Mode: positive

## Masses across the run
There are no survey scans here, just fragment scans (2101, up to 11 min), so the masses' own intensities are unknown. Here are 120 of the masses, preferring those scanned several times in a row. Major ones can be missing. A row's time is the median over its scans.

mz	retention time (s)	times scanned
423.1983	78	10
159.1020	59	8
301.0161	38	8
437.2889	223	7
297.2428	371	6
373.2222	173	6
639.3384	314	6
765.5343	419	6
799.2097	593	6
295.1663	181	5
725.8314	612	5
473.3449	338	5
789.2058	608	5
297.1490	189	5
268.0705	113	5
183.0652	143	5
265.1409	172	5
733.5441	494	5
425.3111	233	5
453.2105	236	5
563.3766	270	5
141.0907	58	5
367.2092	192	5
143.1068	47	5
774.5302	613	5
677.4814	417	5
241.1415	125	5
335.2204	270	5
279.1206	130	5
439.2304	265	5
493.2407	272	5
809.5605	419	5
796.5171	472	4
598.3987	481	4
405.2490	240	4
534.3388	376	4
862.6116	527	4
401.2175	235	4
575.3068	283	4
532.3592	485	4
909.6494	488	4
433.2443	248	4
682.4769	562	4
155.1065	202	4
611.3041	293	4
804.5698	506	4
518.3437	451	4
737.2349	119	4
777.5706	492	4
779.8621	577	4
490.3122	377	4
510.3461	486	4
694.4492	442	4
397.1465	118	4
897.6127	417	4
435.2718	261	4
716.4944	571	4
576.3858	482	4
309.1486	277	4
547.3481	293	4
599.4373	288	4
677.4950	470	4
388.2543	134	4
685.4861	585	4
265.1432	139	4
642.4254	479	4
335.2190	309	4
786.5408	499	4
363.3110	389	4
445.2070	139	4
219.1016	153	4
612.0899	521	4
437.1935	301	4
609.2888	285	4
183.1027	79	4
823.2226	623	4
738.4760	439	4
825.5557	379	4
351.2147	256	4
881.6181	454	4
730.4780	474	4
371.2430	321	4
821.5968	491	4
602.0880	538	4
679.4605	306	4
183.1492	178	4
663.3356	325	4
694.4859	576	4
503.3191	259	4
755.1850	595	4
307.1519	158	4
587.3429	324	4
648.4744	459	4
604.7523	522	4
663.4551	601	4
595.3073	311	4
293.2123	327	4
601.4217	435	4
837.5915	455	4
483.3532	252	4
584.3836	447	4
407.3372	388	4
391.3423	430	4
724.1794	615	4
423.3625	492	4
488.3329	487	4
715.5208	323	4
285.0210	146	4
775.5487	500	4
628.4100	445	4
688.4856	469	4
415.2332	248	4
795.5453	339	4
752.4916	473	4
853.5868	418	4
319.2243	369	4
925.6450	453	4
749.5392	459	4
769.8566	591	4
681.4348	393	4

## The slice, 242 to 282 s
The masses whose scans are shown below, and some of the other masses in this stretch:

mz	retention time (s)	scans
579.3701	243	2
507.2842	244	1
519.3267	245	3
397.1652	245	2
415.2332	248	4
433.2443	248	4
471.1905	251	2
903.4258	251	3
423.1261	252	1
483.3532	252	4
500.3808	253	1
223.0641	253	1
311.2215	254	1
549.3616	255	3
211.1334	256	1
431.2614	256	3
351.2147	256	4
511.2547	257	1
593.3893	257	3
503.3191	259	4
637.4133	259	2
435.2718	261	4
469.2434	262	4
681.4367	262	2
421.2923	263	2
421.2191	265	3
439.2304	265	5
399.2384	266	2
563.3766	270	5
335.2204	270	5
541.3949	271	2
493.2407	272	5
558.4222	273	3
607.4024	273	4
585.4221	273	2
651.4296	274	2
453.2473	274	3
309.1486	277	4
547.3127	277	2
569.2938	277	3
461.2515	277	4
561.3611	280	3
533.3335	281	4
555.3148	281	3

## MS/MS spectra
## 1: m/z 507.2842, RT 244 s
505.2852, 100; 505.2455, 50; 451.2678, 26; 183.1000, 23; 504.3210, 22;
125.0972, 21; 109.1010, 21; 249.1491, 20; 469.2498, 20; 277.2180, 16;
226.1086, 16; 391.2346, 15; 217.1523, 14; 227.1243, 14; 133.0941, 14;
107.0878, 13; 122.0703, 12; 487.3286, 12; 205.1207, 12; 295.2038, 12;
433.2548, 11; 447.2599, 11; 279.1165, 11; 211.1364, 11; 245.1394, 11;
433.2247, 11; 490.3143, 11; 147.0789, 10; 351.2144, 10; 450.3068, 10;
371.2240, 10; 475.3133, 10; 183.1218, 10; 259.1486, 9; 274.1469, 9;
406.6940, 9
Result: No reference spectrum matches. No formula scored well. Low-mass fragments fit 122.0703 C6H8N3+, 109.1010 C8H13+.

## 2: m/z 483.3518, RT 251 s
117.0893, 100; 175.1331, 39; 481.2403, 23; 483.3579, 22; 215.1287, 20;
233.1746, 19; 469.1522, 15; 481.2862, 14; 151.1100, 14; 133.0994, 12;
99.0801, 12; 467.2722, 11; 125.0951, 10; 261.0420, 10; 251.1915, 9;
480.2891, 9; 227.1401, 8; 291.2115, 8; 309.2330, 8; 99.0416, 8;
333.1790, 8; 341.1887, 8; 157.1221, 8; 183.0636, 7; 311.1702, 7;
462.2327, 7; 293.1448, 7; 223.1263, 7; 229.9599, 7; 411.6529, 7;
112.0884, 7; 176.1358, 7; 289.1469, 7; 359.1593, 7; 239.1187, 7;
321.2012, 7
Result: Best ion formula, uncertain: C24H51O9+. Some main peaks are unassigned, so the spectrum may be mixed.

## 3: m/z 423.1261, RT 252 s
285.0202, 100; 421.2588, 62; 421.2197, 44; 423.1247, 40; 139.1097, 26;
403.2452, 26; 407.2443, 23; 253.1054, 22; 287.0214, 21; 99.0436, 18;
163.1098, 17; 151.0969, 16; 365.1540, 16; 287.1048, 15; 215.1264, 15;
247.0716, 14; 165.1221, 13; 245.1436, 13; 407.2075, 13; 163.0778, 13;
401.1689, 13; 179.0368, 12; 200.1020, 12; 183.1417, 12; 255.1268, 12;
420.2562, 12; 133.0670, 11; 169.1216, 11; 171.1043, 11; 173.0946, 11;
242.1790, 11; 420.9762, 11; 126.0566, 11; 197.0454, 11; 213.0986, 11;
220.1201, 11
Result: Best ion formula, uncertain: C18H24NaO10+.

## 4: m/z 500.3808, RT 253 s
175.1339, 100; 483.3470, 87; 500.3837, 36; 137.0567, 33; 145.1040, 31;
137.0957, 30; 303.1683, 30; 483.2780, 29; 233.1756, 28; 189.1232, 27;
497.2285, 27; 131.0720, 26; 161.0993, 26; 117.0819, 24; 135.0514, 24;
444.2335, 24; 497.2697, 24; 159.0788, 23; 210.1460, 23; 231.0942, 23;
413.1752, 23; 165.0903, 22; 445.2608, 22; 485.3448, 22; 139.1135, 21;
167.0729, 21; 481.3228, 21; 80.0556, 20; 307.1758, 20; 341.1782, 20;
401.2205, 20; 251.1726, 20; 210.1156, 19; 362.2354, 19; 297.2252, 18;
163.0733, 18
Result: Best ion formula, uncertain: C24H54NO9+. A better scan would help confirm this. Some main peaks are unassigned, so the spectrum may be mixed.

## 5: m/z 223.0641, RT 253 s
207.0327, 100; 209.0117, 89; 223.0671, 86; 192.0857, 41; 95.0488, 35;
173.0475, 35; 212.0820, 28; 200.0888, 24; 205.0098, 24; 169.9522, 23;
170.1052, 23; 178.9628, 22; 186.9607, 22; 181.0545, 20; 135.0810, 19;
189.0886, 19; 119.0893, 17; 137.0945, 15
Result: Reads as siloxane background ion. A better scan would help confirm this. Confidence 0.93.

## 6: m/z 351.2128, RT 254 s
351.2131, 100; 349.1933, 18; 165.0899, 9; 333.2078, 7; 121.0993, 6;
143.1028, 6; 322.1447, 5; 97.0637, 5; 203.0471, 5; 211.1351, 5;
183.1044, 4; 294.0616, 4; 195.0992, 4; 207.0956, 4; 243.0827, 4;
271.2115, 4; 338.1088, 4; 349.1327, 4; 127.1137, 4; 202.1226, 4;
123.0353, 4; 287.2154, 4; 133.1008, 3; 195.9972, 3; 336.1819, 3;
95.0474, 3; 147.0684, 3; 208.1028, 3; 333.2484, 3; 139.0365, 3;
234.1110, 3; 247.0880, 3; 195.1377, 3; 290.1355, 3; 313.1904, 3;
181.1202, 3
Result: Best ion formula, uncertain: C18H32NaO5+. A better scan would help confirm this.

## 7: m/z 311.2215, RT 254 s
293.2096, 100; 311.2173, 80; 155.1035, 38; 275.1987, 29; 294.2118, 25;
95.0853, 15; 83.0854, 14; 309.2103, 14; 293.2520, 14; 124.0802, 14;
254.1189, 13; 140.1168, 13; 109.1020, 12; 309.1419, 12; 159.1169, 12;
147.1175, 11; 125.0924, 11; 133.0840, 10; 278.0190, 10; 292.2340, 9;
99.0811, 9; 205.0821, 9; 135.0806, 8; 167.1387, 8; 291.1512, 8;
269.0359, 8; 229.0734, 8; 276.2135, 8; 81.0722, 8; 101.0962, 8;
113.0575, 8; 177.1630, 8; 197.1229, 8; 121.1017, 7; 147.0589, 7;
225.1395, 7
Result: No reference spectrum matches. No formula scored well. Neutral losses: H2O to 293.2096. Low-mass fragments fit 135.0806 C9H11O+, 121.1017 C9H13+, 101.0962 C6H13O+, 95.0853 C7H11+, 83.0854 C6H11+.

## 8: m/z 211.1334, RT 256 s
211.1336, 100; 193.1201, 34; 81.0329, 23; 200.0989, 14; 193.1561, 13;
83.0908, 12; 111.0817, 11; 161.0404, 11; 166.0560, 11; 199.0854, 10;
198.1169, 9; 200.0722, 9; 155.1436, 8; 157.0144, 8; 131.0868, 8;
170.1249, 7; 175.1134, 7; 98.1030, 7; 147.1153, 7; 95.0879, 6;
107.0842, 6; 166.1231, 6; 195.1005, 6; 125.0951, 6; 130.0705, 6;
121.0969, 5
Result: Ion formula C12H19O3+; adduct and structure open. A better scan would help confirm this.

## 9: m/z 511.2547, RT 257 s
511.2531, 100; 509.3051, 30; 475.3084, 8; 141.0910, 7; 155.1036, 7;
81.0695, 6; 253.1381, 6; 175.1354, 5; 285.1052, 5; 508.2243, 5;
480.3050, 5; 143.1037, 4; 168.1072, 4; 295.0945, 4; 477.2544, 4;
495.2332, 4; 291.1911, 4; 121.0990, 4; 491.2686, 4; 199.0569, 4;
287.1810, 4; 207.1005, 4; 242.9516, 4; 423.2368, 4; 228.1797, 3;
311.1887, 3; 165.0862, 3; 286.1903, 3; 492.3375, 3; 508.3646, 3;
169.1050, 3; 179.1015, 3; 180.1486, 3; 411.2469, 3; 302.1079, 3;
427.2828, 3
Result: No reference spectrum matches. No formula scored well. Low-mass fragments fit 141.0910 C8H13O2+, 81.0695 C6H9+.

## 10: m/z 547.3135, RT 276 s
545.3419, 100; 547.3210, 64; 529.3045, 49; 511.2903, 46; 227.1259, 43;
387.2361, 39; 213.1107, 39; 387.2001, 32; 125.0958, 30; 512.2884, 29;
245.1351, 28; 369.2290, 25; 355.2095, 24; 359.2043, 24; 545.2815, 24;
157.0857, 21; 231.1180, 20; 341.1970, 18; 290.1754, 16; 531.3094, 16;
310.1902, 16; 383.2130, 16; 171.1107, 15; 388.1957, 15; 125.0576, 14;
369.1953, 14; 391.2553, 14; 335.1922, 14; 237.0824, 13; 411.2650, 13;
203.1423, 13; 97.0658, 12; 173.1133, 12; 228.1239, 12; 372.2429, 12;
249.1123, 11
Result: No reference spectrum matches. No formula scored well. Neutral losses: 2 H2O to 511.2903. Low-mass fragments fit 157.0857 C8H13O3+, 125.0958 C8H13O+.

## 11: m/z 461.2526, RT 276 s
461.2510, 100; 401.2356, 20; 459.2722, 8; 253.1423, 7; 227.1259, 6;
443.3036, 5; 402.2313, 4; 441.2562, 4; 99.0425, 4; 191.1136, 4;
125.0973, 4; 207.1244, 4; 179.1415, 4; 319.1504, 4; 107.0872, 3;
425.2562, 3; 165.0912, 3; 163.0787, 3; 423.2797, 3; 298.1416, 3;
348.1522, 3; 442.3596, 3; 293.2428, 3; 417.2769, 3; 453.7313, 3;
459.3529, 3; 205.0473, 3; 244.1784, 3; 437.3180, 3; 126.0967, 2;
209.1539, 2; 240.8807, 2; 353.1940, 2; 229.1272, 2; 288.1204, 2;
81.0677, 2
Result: Best ion formula, uncertain: C24H38NaO7+. A better scan would help confirm this.

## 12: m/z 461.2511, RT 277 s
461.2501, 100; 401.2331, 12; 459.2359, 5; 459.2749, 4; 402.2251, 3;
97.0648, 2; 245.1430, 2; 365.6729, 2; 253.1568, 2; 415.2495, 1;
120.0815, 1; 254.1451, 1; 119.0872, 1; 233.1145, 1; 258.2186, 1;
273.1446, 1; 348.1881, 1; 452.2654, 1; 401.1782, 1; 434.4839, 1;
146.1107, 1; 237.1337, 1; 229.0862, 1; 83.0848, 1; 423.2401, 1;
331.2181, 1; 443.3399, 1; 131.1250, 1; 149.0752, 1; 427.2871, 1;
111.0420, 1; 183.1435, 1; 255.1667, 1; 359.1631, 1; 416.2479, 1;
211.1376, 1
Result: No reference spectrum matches. No formula scored well. Low-mass fragments fit 97.0648 C6H9O+, 83.0848 C6H11+.

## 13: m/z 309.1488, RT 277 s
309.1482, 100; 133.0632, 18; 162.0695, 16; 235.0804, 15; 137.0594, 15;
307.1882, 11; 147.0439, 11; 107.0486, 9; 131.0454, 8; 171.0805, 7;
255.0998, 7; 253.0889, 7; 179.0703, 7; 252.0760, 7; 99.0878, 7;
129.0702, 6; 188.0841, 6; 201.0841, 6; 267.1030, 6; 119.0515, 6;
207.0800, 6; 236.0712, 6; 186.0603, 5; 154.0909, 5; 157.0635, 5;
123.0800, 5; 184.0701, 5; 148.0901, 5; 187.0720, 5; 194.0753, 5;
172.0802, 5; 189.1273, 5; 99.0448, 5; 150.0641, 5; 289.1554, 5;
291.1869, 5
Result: Ion formula C20H21O3+; adduct and structure open. A better scan would help confirm this.

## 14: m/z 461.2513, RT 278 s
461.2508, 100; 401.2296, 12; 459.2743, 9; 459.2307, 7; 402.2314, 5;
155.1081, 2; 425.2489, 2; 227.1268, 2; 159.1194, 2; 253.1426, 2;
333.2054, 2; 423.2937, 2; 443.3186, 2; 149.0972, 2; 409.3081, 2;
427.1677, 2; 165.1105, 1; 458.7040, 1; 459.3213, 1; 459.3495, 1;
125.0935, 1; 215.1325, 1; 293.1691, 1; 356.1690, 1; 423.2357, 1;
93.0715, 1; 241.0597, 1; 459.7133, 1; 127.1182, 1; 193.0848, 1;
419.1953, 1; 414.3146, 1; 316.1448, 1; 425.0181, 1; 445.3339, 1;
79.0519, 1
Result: Best ion formula, uncertain: C24H38NaO7+.

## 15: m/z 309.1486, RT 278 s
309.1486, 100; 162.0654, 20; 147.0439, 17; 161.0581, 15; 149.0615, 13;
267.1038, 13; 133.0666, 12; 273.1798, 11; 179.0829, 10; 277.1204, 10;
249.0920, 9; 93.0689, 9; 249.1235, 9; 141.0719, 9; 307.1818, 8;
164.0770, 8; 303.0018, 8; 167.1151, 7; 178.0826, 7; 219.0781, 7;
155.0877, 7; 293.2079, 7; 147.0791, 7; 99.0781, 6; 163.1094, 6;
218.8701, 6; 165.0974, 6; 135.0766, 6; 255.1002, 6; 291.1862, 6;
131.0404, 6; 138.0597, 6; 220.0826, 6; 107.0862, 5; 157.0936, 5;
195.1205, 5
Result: Best ion formula, uncertain: C20H21O3+.

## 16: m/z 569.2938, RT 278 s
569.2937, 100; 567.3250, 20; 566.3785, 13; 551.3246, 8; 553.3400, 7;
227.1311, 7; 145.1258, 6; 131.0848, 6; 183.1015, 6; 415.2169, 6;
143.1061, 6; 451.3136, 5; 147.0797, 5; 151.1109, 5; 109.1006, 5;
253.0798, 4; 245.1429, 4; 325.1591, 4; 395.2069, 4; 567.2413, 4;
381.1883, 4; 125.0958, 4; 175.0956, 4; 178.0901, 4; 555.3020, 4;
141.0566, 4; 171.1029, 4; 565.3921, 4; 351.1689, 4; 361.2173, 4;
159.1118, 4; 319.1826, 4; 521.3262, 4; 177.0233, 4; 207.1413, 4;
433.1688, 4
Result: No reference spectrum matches. No formula scored well. Low-mass fragments fit 131.0848 C10H11+, 125.0958 C8H13O+, 109.1006 C8H13+.

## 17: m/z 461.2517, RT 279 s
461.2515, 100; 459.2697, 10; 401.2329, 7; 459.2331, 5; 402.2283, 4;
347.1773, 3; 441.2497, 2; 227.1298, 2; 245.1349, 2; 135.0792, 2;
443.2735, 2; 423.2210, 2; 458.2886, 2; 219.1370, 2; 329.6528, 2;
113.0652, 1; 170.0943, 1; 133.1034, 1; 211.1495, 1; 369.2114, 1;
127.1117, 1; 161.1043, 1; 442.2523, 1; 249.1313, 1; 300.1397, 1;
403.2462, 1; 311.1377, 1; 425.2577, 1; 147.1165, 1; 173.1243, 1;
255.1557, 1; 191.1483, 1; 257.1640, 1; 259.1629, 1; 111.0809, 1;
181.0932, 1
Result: Best ion formula, uncertain: C24H38NaO7+.

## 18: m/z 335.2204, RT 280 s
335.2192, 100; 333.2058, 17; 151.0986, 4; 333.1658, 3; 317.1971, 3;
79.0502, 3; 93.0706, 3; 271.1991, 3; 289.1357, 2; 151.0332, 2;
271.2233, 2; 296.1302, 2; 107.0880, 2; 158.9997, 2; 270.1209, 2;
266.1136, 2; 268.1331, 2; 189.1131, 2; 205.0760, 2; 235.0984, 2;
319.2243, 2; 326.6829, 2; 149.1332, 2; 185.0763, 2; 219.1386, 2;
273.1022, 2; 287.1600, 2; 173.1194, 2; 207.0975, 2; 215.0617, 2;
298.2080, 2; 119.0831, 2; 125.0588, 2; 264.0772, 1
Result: Best ion formula, uncertain: C18H32NaO4+. A better scan would help confirm this.

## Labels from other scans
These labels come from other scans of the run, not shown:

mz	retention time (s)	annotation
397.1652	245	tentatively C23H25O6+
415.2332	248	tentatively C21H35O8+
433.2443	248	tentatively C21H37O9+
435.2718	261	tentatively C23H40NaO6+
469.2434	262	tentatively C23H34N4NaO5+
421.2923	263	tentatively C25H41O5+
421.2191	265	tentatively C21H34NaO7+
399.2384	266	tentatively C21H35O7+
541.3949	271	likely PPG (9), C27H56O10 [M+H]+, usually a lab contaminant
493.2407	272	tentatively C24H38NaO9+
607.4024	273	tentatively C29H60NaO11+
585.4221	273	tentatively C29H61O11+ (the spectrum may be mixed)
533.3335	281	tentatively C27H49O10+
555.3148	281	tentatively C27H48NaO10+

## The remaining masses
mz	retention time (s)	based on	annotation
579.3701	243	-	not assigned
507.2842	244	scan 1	not assigned
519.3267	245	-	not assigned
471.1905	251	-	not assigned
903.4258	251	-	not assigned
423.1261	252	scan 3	tentatively C18H24NaO10+
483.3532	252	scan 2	tentatively C24H51O9+ (the spectrum may be mixed)
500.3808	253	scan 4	tentatively C24H54NO9+ (the spectrum may be mixed)
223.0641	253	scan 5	probably a siloxane background ion
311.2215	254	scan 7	not assigned
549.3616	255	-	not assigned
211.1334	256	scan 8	probably C12H19O3+
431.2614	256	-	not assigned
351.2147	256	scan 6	tentatively C18H32NaO5+
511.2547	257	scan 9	not assigned
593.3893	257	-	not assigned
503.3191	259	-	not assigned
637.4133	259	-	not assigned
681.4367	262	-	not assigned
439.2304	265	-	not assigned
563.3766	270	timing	probably [M+Na]+ of the molecule that gives 541.3949 (likely PPG (9)), usually a lab contaminant
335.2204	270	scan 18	tentatively C18H32NaO4+
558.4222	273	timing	probably [M+NH4]+ of the molecule that gives 541.3949 (likely PPG (9)), usually a lab contaminant
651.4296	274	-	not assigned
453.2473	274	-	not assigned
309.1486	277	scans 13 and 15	probably C20H21O3+
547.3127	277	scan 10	not assigned
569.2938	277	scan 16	not assigned
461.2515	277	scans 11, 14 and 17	tentatively C24H38NaO7+
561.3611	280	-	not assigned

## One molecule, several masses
- At 271 s, 3 masses probably come from one molecule, likely PPG (9) (C27H56O10), usually a lab contaminant: 541.3949 [M+H]+, 563.3766 [M+Na]+ and 558.4222 [M+NH4]+.